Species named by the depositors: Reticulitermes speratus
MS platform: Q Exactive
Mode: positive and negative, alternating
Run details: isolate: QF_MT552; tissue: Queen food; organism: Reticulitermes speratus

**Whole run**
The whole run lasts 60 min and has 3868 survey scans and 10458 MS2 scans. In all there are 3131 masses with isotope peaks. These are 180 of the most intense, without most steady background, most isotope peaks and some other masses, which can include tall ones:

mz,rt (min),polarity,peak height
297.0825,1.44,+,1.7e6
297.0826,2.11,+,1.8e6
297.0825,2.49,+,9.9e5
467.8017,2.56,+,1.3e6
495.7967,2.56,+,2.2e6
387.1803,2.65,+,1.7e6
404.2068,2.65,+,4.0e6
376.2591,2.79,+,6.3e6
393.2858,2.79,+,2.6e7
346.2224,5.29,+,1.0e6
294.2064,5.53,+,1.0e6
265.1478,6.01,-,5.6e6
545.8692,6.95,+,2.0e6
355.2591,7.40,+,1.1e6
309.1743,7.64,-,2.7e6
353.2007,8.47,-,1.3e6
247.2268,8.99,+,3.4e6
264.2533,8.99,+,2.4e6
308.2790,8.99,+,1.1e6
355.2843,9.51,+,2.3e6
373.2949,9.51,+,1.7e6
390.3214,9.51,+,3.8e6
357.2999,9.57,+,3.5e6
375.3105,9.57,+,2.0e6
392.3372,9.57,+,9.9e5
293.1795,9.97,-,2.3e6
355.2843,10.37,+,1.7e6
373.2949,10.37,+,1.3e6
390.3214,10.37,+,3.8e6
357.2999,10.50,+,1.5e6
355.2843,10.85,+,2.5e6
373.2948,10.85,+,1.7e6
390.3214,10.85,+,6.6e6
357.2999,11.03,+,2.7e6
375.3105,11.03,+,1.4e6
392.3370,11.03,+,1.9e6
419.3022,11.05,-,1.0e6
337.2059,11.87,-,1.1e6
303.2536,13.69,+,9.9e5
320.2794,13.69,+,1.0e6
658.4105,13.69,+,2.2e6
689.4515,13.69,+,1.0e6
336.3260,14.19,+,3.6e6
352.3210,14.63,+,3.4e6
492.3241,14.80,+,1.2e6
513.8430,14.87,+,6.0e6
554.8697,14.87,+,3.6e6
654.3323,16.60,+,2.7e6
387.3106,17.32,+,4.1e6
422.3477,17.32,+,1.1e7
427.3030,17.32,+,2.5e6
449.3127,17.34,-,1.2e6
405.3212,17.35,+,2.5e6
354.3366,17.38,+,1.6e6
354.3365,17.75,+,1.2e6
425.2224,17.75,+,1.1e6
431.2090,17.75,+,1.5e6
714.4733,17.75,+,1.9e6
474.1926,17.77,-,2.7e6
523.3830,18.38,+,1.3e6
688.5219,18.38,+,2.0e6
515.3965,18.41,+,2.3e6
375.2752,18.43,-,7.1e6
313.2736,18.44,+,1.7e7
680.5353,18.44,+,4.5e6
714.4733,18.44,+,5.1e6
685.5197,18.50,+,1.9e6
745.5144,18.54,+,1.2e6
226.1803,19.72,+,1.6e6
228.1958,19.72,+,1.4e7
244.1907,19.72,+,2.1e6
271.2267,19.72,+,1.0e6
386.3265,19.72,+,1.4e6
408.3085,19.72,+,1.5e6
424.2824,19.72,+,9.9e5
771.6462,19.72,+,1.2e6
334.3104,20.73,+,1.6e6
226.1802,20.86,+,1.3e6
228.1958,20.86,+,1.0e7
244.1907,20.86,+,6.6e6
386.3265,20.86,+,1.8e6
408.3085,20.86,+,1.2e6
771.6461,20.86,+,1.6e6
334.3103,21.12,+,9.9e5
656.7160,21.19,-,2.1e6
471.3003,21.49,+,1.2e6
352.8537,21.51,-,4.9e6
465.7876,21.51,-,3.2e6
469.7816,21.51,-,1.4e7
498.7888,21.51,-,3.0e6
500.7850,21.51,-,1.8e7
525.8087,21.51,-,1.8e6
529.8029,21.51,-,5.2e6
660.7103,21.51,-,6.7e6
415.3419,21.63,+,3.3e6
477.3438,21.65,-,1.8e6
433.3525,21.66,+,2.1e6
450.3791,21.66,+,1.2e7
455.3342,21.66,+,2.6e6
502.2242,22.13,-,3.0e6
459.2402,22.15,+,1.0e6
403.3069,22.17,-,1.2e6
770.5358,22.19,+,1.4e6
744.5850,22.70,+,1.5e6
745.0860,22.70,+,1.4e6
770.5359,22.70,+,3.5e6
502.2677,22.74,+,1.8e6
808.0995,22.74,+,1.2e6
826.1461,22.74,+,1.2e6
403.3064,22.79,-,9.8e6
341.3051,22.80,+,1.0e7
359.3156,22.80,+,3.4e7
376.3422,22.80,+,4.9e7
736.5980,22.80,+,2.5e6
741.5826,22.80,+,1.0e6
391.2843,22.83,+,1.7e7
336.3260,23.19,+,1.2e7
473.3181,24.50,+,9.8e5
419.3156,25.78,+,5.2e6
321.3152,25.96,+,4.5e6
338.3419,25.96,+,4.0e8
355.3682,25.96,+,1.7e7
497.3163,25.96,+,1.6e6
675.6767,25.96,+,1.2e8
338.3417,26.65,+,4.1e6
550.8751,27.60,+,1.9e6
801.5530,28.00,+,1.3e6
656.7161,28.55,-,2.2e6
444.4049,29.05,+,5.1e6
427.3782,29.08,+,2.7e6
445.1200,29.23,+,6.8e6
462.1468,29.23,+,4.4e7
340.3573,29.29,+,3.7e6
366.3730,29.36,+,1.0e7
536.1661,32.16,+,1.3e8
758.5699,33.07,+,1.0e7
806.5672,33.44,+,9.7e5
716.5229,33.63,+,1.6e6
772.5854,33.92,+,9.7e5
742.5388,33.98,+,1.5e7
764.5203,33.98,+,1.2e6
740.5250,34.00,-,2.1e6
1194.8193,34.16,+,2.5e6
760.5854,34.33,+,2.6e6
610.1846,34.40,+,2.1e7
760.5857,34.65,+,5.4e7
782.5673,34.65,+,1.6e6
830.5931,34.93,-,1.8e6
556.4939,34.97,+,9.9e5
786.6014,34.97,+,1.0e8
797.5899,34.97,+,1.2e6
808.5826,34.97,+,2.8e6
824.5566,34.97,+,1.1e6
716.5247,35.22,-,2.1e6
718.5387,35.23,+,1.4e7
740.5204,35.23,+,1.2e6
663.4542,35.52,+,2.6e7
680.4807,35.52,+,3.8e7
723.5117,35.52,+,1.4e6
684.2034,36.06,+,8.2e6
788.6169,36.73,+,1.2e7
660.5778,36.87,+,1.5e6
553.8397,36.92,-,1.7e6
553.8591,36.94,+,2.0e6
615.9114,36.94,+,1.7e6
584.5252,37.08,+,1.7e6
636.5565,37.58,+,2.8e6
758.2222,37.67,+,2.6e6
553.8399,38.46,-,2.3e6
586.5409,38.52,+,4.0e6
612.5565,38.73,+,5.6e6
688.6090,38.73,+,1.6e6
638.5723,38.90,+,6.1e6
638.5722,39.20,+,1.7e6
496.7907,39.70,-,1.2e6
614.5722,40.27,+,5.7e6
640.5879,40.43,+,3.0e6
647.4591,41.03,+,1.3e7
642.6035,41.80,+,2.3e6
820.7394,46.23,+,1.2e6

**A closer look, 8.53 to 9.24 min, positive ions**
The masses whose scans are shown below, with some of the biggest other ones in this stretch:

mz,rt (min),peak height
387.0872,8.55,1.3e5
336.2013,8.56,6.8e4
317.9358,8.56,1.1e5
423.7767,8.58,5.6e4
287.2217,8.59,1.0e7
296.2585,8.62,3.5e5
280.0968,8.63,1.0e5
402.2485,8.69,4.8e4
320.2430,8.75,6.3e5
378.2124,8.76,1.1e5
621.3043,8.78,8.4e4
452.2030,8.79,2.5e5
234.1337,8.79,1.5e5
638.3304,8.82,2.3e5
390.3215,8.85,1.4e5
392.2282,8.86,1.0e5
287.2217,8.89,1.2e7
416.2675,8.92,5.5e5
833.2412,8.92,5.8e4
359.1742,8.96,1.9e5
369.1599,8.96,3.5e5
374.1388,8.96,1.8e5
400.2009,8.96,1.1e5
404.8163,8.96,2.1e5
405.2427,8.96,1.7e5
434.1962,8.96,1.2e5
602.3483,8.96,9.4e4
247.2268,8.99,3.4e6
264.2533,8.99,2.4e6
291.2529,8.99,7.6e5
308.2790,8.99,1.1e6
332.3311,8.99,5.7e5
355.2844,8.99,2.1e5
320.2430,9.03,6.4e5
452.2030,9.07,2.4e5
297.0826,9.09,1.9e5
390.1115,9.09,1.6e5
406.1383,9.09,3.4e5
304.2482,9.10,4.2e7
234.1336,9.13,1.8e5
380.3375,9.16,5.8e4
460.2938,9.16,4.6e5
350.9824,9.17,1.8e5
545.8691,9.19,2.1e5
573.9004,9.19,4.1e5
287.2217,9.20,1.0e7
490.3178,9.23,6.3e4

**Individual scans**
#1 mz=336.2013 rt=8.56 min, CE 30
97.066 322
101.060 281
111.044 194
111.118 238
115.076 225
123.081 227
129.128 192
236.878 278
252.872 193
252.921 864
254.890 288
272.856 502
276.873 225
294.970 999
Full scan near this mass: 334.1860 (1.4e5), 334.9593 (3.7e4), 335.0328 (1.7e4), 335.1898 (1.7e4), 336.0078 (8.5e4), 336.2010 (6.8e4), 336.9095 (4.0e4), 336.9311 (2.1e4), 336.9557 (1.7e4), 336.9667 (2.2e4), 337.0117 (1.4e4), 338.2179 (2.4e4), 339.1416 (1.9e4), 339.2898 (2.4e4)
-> Best ion formula, uncertain: C15H30NO7+. The call may need more than this one scan. Some main peaks are unassigned, so the spectrum may be mixed. The spectrum may be mixed.

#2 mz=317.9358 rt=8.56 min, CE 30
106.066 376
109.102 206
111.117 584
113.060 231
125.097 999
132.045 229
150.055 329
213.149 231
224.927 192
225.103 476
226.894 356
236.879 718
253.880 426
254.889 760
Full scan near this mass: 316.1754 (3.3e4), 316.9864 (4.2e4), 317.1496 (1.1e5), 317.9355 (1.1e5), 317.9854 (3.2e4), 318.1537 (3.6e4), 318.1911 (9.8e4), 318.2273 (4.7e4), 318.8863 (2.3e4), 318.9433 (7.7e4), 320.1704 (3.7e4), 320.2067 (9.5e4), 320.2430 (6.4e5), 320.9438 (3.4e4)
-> Unassigned. The spectrum may be mixed.

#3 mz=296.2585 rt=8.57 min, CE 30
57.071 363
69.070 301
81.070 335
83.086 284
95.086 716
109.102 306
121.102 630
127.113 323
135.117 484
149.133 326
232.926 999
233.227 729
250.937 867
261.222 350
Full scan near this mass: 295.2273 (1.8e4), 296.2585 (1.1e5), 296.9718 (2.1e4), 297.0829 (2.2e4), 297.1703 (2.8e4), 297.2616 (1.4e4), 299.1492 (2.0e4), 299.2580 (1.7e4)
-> The ion is C18H34NO2+.
Peak assignments:
261.222: C18H29O+
233.227: C17H29+
149.133: C11H17+
135.117: C10H15+
127.113: C8H15O+
121.102: C9H13+
109.102: C8H13+
95.086: C7H11+
83.086: C6H11+
81.070: C6H9+
69.070: C5H9+
57.071: C4H9+

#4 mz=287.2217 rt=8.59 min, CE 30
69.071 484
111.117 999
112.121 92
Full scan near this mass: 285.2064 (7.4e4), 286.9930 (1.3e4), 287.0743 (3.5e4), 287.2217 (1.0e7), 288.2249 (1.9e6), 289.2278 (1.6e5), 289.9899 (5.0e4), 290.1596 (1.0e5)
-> Best structure, with high confidence: 2,2,4-Trimethyl-1,3-pentadienol diisobutyrate, CC(C)C(=O)OCC(C)(C)C(OC(=O)C(C)C)C(C)C (C16H30O4, [M+H]+). Likely class: Carboxylic acids and derivatives.
Peak assignments:
111.117: C8H15+
69.071: C5H9+
Possible structures for C16H30O4 [M+H]+ (probability):
2,2,4-Trimethyl-1,3-pentadienol diisobutyrate, CC(C)C(=O)OCC(C)(C)C(OC(=O)C(C)C)C(C)C (0.93)
not listed (0.07)

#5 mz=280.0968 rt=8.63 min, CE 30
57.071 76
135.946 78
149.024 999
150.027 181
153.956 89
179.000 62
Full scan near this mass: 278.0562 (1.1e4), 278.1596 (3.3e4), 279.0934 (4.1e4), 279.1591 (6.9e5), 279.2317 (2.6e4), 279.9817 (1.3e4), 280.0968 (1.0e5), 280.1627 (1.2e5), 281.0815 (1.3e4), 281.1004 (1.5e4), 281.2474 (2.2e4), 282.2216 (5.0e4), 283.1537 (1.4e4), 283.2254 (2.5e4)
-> Ranked ion formulas (unconfirmed): C17H14NO3+, score 0.22. The spectrum may be mixed.

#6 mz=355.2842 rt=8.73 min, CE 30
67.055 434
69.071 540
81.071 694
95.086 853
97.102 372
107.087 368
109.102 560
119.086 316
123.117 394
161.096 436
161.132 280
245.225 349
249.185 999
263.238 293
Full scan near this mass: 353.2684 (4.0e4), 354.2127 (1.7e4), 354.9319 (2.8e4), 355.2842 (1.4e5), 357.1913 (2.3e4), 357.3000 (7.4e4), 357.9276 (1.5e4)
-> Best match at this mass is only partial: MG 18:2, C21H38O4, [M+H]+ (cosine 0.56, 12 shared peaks). Ranked ion formulas (unconfirmed): C21H39O4+, score 0.59. Top candidate: [M+H]+ of C21H38O4. Under C21H39O4+: peaks explained: 263.238 C18H31O+, 161.132 C12H17+, 161.096 C11H13O+, 123.117 C9H15+, 119.086 C9H11+, 109.102 C8H13+, 107.087 C8H11+, 97.102 C7H13+, 95.086 C7H11+, 81.071 C6H9+, 69.071 C5H9+, 67.055 C5H7+.

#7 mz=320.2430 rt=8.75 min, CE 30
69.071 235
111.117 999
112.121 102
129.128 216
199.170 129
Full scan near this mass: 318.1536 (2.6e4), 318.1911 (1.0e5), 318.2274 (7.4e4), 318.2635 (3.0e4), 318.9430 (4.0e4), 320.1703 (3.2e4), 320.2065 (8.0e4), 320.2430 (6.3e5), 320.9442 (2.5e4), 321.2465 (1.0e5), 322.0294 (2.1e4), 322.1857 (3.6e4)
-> C16H34NO5+; most likely C16H30O5 as [M+NH4]+. No structure assigned.
Peak assignments:
199.170: C12H23O2+
129.128: C8H17O+
111.117: C8H15+
69.071: C5H9+

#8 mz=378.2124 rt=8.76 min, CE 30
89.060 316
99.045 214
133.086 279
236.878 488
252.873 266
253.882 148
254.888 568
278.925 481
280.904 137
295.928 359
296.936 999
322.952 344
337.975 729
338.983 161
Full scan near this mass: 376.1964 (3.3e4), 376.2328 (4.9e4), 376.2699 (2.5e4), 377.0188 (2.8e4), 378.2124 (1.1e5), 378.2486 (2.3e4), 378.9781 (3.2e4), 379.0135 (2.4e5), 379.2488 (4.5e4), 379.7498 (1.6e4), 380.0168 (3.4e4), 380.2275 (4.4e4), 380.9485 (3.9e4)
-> Unknown.

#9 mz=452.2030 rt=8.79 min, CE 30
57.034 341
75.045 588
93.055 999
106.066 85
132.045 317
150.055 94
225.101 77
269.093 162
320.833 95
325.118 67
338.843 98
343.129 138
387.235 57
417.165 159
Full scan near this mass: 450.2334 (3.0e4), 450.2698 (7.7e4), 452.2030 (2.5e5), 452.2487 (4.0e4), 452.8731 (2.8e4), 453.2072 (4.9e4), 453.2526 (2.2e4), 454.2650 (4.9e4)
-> C21H30N3O8+; most likely C21H26N2O8 as [M+NH4]+. No structure assigned. Likely class: Benzene and substituted derivatives.
Peak assignments:
150.055: C8H8NO2+
132.045: C8H6NO+
106.066: C7H8N+
93.055: C3H9O3+
75.045: C3H7O2+
57.034: C3H5O+
Possible structures for C21H26N2O8 [M+NH4]+ (probability):
O=C(Nc1ccc(Cc2ccc(NC(=O)OCC(O)CO)cc2)cc1)OCC(O)CO (in silico) (0.21)
O=C(Nc1ccc(Cc2ccc(NC(=O)OC(CO)CO)cc2)cc1)OC(CO)CO (0.06)
not listed (0.73)

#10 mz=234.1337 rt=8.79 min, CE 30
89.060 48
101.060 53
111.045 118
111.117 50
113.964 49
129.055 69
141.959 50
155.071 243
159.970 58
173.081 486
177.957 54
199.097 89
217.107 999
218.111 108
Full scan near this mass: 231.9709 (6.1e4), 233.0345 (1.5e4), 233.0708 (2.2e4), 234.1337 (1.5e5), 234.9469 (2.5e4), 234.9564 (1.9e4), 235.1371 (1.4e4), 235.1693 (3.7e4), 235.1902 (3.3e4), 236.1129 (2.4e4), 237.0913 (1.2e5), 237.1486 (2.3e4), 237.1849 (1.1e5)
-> The ion is C10H20NO5+.
Peak assignments:
217.107: C10H17O5+
199.097: C10H15O4+
173.081: C8H13O4+
155.071: C8H11O3+
129.055: C6H9O3+
111.117: C8H15+
111.045: C6H7O2+
101.060: C5H9O2+
89.060: C4H9O2+

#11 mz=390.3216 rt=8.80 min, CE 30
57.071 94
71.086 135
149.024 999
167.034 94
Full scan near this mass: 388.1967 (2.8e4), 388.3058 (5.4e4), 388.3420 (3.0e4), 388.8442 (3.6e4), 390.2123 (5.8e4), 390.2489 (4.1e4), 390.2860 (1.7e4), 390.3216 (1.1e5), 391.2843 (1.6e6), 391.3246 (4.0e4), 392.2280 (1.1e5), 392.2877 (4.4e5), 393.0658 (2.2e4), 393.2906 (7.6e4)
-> C21H44NO5+; most likely C21H40O5 as [M+NH4]+. No structure assigned. The spectrum may be mixed.

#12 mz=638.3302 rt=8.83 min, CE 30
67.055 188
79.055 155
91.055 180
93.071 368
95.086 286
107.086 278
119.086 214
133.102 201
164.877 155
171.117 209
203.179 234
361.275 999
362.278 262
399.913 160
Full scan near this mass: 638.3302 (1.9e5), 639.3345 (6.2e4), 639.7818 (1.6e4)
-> Tentatively the lipid LPI 20:4 (C29H49O12P, [M+NH4]+).
Peak assignments:
361.275: C23H37O3+
203.179: C15H23+
171.117: C13H15+
133.102: C10H13+
119.086: C9H11+
107.086: C8H11+
95.086: C7H11+
93.071: C7H9+
91.055: C7H7+
79.055: C6H7+
67.055: C5H7+

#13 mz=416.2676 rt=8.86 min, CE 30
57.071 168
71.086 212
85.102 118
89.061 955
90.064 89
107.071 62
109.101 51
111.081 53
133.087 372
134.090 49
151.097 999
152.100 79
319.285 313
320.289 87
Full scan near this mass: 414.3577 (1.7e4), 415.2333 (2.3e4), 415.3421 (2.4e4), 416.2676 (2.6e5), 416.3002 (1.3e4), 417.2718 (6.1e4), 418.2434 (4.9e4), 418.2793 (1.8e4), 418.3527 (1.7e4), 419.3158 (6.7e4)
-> [M+NH4]+ of C18H38O7S; a weak lead is 2-[2-(2-dodecoxyethoxy)ethoxy]ethyl hydrogen sulfate, CCCCCCCCCCCCOCCOCCOCCOS(=O)(=O)O or something close to it. Likely class: Organic sulfuric acids and derivatives.
Peak assignments:
319.285: C18H39O4+
151.097: C6H15O4+
133.087: C6H13O3+
111.081: C7H11O+
109.101: C8H13+
107.071: C4H11O3+
89.061: C4H9O2+
85.102: C6H13+
71.086: C5H11+
57.071: C4H9+

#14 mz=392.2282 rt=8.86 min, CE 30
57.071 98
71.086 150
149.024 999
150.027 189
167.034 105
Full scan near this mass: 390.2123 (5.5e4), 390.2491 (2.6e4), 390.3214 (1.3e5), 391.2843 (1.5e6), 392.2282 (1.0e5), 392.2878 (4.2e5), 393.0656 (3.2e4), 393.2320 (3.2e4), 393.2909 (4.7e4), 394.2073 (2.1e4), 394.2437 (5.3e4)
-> Best ion formula, uncertain: C18H34NO8+. The call may need more than this one scan. The spectrum may be mixed.
Peak assignments:
167.034: C8H7O4+
149.024: C8H5O3+
71.086: C5H11+
57.071: C4H9+

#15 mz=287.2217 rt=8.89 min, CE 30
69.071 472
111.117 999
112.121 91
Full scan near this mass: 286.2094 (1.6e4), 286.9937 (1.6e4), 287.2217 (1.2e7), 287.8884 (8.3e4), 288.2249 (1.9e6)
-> [M+H]+ of 2,2,4-Trimethyl-1,3-pentadienol diisobutyrate (C16H30O4); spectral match. CC(C)C(=O)OCC(C)(C)C(OC(=O)C(C)C)C(C)C. Belongs to Carboxylic acids and derivatives.
Peak assignments:
111.117: C8H15+
69.071: C5H9+

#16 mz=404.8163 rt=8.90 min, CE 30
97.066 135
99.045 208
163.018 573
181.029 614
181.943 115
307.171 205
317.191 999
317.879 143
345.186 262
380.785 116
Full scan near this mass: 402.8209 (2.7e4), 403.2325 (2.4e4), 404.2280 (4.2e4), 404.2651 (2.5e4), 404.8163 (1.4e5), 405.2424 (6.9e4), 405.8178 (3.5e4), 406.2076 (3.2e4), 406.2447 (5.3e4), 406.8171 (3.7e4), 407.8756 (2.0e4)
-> No annotation.

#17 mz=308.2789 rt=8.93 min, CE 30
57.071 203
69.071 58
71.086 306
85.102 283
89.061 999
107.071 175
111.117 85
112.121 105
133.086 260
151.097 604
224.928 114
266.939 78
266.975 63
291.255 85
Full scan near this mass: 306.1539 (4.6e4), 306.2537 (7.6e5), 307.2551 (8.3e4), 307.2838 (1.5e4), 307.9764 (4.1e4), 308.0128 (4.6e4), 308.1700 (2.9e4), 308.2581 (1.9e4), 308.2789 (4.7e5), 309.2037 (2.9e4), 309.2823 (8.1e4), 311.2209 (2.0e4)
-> C16H38NO4+; most likely C16H34O4 as [M+NH4]+. No structure assigned. Likely class: Organooxygen compounds.
Peak assignments:
151.097: C6H15O4+
111.117: C8H15+
107.071: C4H11O3+
85.102: C6H13+
71.086: C5H11+
69.071: C5H9+
57.071: C4H9+
Possible structures for C16H34O4 [M+NH4]+ (probability):
2-[2-(2-decoxyethoxy)ethoxy]ethanol, CCCCCCCCCCOCCOCCOCCO (0.49)
2-[2-[2-(8-methylnonoxy)ethoxy]ethoxy]ethanol, CC(C)CCCCCCCOCCOCCOCCO (0.14)
2-[2-[2-(3-methylnonoxy)ethoxy]ethoxy]ethanol, CCCCCCC(C)CCOCCOCCOCCO (0.06)
2-[2-[2-(7-methylnonoxy)ethoxy]ethoxy]ethanol, CCC(C)CCCCCCOCCOCCOCCO (0.04)
not listed (0.27)

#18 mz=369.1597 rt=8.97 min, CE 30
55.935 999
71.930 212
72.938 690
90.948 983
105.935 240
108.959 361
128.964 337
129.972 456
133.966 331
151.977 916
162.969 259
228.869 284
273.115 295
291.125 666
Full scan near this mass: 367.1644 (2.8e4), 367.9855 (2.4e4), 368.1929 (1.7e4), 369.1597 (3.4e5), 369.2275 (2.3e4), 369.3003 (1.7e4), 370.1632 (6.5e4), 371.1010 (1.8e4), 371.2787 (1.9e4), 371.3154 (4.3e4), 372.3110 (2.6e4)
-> Probably not a sample metabolite as such: iron adduct ion, FeC17H31NO4+.

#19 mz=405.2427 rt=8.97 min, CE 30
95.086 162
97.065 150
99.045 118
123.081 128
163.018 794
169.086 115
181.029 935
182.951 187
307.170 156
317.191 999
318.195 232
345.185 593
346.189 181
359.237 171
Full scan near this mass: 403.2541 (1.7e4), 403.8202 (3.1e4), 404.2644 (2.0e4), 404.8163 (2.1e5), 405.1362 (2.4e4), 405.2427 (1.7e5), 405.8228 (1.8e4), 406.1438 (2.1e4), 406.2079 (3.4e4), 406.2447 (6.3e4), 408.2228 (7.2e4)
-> Ranked ion formulas (unconfirmed): C27H33O3+, score 0.90. Under C27H33O3+: peaks explained: 345.185 C24H25O2+, 317.191 C23H25O+, 307.170 C21H23O2+, 169.086 C9H13O3+, 123.081 C8H11O+, 99.045 C5H7O2+, 97.065 C6H9O+, 95.086 C7H11+. The spectrum may be mixed.

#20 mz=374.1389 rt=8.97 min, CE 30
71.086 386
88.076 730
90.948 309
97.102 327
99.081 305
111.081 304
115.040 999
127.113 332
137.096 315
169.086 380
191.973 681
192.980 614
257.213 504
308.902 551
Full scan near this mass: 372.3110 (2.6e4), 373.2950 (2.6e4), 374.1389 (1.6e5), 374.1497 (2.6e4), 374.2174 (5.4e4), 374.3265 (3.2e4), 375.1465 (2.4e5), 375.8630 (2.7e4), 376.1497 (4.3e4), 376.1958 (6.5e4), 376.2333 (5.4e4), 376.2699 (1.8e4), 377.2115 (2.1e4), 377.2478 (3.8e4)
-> Unknown.

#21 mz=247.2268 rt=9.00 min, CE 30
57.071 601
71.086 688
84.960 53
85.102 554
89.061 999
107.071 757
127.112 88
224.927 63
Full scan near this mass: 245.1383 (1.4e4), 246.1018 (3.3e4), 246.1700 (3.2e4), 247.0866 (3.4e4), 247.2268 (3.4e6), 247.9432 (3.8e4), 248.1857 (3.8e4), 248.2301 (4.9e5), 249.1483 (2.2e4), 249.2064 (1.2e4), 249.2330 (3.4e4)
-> [M+H]+ of C14H30O3; a weak lead is 2-(2-decoxyethoxy)ethanol, CCCCCCCCCCOCCOCCO or something close to it. Likely class: Organooxygen compounds.
Peak assignments:
127.112: C8H15O+
107.071: C4H11O3+
85.102: C6H13+
71.086: C5H11+
57.071: C4H9+

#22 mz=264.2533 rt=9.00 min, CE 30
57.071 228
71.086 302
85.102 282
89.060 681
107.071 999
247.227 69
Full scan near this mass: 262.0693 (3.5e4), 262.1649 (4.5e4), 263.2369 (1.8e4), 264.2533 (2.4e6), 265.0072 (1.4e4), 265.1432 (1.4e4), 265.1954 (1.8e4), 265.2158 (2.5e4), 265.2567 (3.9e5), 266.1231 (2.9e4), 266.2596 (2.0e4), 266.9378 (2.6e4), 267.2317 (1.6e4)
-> Comes out with scan 21, and the two masses fit one molecule, C14H30O3, as [M+H]+ there and [M+NH4]+ here. That would make the ion C14H34NO3+.
Peak assignments:
247.227: C14H31O3+
107.071: C4H11O3+
85.102: C6H13+
71.086: C5H11+
57.071: C4H9+
Possible structures for C14H30O3 [M+NH4]+ (probability):
2-(2-decoxyethoxy)ethanol, CCCCCCCCCCOCCOCCO (0.24)
2-[2-(8-methylnonoxy)ethoxy]ethanol, CC(C)CCCCCCCOCCOCCO (0.08)
2-[2-(7-methylnonoxy)ethoxy]ethanol, CCC(C)CCCCCCOCCOCCO (0.04)
not listed (0.64)

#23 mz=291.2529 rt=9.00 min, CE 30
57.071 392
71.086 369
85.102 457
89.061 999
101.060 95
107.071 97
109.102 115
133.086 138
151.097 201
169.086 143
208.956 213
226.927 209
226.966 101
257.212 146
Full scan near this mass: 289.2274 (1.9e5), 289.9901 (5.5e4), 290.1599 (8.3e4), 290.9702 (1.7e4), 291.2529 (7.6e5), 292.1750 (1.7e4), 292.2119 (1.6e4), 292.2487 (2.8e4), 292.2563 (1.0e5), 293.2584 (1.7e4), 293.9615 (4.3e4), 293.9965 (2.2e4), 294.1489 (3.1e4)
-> Comes out with scan 17, and together they fit one molecule, C16H34O4, as [M+NH4]+ there and [M+H]+ here. So this ion is probably C16H35O4+.
Peak assignments:
257.212: C15H29O3+
151.097: C6H15O4+
109.102: C8H13+
107.071: C4H11O3+
101.060: C5H9O2+
85.102: C6H13+
71.086: C5H11+
57.071: C4H9+
Possible structures for C16H34O4 [M+H]+ (probability):
2-[2-(2-decoxyethoxy)ethoxy]ethanol, CCCCCCCCCCOCCOCCOCCO (0.43)
not listed (0.57)

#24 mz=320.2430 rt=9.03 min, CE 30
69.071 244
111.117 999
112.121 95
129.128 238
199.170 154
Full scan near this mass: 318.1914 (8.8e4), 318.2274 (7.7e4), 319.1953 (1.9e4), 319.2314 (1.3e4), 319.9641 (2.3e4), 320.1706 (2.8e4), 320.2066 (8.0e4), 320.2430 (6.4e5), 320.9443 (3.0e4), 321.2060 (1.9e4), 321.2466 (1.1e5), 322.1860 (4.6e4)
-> C16H34NO5+; most likely C16H30O5 as [M+NH4]+. No structure assigned.
Peak assignments:
199.170: C12H23O2+
129.128: C8H17O+
111.117: C8H15+
69.071: C5H9+

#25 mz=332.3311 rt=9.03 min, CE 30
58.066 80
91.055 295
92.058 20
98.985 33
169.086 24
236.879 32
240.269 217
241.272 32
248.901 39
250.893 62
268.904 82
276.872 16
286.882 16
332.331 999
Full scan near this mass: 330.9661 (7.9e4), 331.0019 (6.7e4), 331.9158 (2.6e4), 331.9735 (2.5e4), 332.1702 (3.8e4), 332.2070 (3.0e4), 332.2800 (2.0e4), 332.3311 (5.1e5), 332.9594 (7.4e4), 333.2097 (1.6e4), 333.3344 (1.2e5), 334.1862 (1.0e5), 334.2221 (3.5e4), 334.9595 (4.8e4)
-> [M]+ of C23H42N; a weak lead is Benzyl-dimethyl-tetradecylammonium, CCCCCCCCCCCCCC[N+](C)(C)Cc1ccccc1 or something close to it. Likely class: Benzene and substituted derivatives. A better scan would help confirm this.
Peak assignments:
332.331: precursor
240.269: C16H34N+
91.055: C7H7+
58.066: C3H8N+

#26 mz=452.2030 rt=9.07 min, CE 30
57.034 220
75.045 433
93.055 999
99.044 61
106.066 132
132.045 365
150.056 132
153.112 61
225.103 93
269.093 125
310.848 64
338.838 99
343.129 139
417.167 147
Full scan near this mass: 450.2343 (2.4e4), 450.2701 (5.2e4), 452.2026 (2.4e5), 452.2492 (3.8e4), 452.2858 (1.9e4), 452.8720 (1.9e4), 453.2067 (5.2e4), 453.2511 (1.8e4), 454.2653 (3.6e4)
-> C21H30N3O8+; most likely C21H26N2O8 as [M+NH4]+. No structure assigned. Likely class: Benzene and substituted derivatives.
Peak assignments:
417.167: C21H25N2O7+
343.129: C18H19N2O5+
225.103: C14H13N2O+
150.056: C8H8NO2+
132.045: C8H6NO+
106.066: C7H8N+
99.044: C5H7O2+
93.055: C3H9O3+
75.045: C3H7O2+
57.034: C3H5O+
Possible structures for C21H26N2O8 [M+NH4]+ (probability):
O=C(Nc1ccc(Cc2ccc(NC(=O)OCC(O)CO)cc2)cc1)OCC(O)CO (in silico) (0.21)
O=C(Nc1ccc(Cc2ccc(NC(=O)OC(CO)CO)cc2)cc1)OC(CO)CO (0.06)
not listed (0.73)

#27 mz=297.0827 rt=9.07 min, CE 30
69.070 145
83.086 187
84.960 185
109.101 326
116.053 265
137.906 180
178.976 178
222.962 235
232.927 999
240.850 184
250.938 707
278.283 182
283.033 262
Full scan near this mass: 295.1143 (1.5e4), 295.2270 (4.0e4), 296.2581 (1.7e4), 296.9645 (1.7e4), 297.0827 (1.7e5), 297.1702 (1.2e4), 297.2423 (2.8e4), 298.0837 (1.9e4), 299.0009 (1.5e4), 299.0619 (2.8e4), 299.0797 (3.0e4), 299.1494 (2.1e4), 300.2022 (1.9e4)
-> No annotation.

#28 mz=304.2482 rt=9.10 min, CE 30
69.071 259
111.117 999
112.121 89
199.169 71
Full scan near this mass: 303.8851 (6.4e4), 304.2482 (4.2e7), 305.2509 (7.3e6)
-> Likely 2,2,4-Trimethyl-1,3-pentadienol diisobutyrate, CC(C)C(=O)OCC(C)(C)C(OC(=O)C(C)C)C(C)C (C16H30O4, [M+NH4]+). Likely class: Carboxylic acids and derivatives.
Peak assignments:
199.169: C12H23O2+
111.117: C8H15+
69.071: C5H9+
Possible structures for C16H30O4 [M+NH4]+ (probability):
2,2,4-Trimethyl-1,3-pentadienol diisobutyrate, CC(C)C(=O)OCC(C)(C)C(OC(=O)C(C)C)C(C)C (0.87)
(3-butanoyloxy-2,2,4-trimethylpentyl) butanoate, CCCC(=O)OCC(C)(C)C(OC(=O)CCC)C(C)C (0.04)
not listed (0.09)

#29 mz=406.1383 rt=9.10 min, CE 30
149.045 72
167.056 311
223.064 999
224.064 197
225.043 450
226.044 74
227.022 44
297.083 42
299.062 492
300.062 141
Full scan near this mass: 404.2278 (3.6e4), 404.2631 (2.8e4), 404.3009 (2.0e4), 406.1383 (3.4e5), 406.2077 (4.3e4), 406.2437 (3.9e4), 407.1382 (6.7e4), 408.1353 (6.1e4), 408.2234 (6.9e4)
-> Likely siloxane background ion.

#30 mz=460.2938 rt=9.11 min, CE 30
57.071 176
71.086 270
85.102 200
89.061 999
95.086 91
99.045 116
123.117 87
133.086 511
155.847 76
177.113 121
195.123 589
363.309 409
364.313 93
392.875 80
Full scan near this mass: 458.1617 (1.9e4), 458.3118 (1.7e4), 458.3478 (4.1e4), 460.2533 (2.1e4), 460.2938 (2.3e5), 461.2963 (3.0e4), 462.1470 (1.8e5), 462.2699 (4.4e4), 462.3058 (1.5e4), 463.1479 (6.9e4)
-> Likely CCCCCCCCCCCCOCCOCCOCCOCCOS(=O)(=O)O or a close isomer (C20H42O8S, [M+NH4]+). Likely class: Organic sulfuric acids and derivatives.
Peak assignments:
195.123: C8H19O5+
177.113: C8H17O4+
133.086: C6H13O3+
123.117: C9H15+
99.045: C5H7O2+
95.086: C7H11+
89.061: C4H9O2+
85.102: C6H13+
71.086: C5H11+
57.071: C4H9+

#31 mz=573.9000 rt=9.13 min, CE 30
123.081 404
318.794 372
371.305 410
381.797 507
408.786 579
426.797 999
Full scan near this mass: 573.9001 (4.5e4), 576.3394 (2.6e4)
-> Likely inorganic or metal-containing ion.

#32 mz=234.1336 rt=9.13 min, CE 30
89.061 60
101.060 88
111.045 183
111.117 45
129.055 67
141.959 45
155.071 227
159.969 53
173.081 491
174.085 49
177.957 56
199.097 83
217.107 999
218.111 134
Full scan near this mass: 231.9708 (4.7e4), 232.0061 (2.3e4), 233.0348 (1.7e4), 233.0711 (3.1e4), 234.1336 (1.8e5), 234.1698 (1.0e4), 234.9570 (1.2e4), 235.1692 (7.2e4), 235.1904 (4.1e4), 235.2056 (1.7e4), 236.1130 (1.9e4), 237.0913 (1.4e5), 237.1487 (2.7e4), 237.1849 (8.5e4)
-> The ion is C10H20NO5+.
Peak assignments:
217.107: C10H17O5+
199.097: C10H15O4+
173.081: C8H13O4+
155.071: C8H11O3+
129.055: C6H9O3+
111.117: C8H15+
111.045: C6H7O2+
101.060: C5H9O2+
89.061: C4H9O2+

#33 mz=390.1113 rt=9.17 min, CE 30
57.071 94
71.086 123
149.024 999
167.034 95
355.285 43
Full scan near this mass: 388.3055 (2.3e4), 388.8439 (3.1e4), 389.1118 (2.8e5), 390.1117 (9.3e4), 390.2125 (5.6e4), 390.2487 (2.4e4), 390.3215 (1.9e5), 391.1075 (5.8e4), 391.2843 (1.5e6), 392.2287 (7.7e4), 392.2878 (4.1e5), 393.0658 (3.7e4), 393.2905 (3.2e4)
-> Ranked ion formulas (unconfirmed): C18H20N3O5S+, score 0.09. The spectrum may be mixed.

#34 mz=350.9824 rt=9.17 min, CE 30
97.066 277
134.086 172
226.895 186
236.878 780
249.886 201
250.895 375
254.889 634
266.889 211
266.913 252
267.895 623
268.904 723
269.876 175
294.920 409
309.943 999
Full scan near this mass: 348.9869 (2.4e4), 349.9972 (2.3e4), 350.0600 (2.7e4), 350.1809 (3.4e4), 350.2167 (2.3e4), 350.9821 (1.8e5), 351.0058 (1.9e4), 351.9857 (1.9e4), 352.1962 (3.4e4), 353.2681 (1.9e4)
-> Likely inorganic or metal-containing ion.

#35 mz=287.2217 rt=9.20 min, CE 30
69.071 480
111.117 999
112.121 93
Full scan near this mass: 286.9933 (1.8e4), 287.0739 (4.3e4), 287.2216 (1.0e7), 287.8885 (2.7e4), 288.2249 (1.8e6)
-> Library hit: 2,2,4-Trimethyl-1,3-pentadienol diisobutyrate; C16H30O4; [M+H]+; CC(C)C(=O)OCC(C)(C)C(OC(=O)C(C)C)C(C)C. (Carboxylic acids and derivatives).
Peak assignments:
111.117: C8H15+
69.071: C5H9+

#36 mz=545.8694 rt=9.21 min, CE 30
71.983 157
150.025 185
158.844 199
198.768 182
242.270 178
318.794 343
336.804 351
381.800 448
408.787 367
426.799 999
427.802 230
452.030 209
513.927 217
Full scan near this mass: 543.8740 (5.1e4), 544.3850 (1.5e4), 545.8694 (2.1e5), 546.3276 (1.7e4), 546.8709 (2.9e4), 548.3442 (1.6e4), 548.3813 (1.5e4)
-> Likely inorganic or metal-containing ion.

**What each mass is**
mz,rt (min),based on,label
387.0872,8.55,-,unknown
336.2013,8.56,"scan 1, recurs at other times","tentatively C15H30NO7+ (the spectrum may be mixed) (perhaps background, or a peak's tail)"
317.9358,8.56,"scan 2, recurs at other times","unknown (perhaps background, or a peak's tail)"
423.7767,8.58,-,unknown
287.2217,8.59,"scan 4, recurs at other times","2,2,4-Trimethyl-1,3-pentadienol diisobutyrate, C16H30O4 [M+H]+, usually a lab contaminant (perhaps background, or a peak's tail)"
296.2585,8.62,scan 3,C18H34NO2+
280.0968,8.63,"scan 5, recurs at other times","unknown (perhaps background, or a peak's tail)"
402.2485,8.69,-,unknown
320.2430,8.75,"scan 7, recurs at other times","probably C16H30O5 [M+NH4]+ (perhaps background, or a peak's tail)"
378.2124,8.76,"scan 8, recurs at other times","unknown (perhaps background, or a peak's tail)"
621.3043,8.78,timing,probably [M+H]+ of the molecule that gives 638.3304 (tentatively LPI 20:4)
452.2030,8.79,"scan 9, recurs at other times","probably C21H26N2O8 [M+NH4]+ (perhaps background, or a peak's tail)"
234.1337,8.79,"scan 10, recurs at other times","C10H20NO5+ (perhaps background, or a peak's tail)"
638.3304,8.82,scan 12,"tentatively LPI 20:4, C29H49O12P [M+NH4]+"
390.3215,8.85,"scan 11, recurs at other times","probably C21H40O5 [M+NH4]+ (the spectrum may be mixed) (perhaps background, or a peak's tail)"
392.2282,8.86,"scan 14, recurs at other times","tentatively C18H34NO8+ (the spectrum may be mixed) (perhaps background, or a peak's tail)"
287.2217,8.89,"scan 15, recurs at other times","putatively 2,2,4-Trimethyl-1,3-pentadienol diisobutyrate, C16H30O4 [M+H]+, usually a lab contaminant (perhaps background, or a peak's tail)"
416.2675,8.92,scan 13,"tentatively 2-[2-(2-dodecoxyethoxy)ethoxy]ethyl hydrogen sulfate or an isomer, C18H38O7S [M+NH4]+, usually a lab contaminant"
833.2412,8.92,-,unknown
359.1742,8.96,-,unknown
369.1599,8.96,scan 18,probably an iron adduct ion
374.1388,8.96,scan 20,unknown
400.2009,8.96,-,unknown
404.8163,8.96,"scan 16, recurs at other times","unknown (perhaps background, or a peak's tail)"
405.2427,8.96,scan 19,unknown
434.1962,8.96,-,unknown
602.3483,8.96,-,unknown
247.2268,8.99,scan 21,"tentatively 2-(2-decoxyethoxy)ethanol or an isomer, C14H30O3 [M+H]+, usually a lab contaminant"
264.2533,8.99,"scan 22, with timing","probably [M+NH4]+ of the molecule that gives 247.2268 (tentatively 2-(2-decoxyethoxy)ethanol or an isomer), usually a lab contaminant"
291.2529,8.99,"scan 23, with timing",probably [M+H]+ of the molecule that gives 308.2790 (C16H34O4)
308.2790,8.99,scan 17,probably C16H34O4 [M+NH4]+
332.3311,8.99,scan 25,"tentatively Benzyl-dimethyl-tetradecylammonium or an isomer, C23H42N [M]+, usually a lab contaminant"
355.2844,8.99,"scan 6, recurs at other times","unknown (perhaps background, or a peak's tail)"
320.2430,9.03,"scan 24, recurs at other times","probably C16H30O5 [M+NH4]+ (perhaps background, or a peak's tail)"
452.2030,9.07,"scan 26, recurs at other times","probably C21H26N2O8 [M+NH4]+ (perhaps background, or a peak's tail)"
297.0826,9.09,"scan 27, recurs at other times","unknown (perhaps background, or a peak's tail)"
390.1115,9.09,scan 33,unknown
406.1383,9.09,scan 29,probably a siloxane background ion
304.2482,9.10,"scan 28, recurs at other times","likely 2,2,4-Trimethyl-1,3-pentadienol diisobutyrate, C16H30O4 [M+NH4]+, usually a lab contaminant (perhaps background, or a peak's tail)"
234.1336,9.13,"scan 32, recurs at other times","C10H20NO5+ (perhaps background, or a peak's tail)"
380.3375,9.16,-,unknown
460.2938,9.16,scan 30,"likely CCCCCCCCCCCCOCCOCCOCCOCCOS(=O)(=O)O or an isomer, C20H42O8S [M+NH4]+, usually a lab contaminant"
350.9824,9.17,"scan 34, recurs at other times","probably an inorganic or metal-containing ion (perhaps background, or a peak's tail)"
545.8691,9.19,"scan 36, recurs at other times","probably an inorganic or metal-containing ion (perhaps background, or a peak's tail)"
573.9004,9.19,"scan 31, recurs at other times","probably an inorganic or metal-containing ion (perhaps background, or a peak's tail)"
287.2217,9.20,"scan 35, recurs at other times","putatively 2,2,4-Trimethyl-1,3-pentadienol diisobutyrate, C16H30O4 [M+H]+, usually a lab contaminant (perhaps background, or a peak's tail)"
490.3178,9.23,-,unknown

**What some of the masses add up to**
- At 8.82 min, 2 masses probably come from one molecule, tentatively LPI 20:4 (C29H49O12P): 638.3304 [M+NH4]+ and 621.3043 [M+H]+.
- At 8.99 min, 2 masses probably come from one molecule, tentatively 2-(2-decoxyethoxy)ethanol or an isomer (C14H30O3), usually a lab contaminant: 247.2268 [M+H]+ and 264.2533 [M+NH4]+.
- At 8.99 min, 2 masses probably come from one molecule, C16H34O4: 308.2790 [M+NH4]+ and 291.2529 [M+H]+.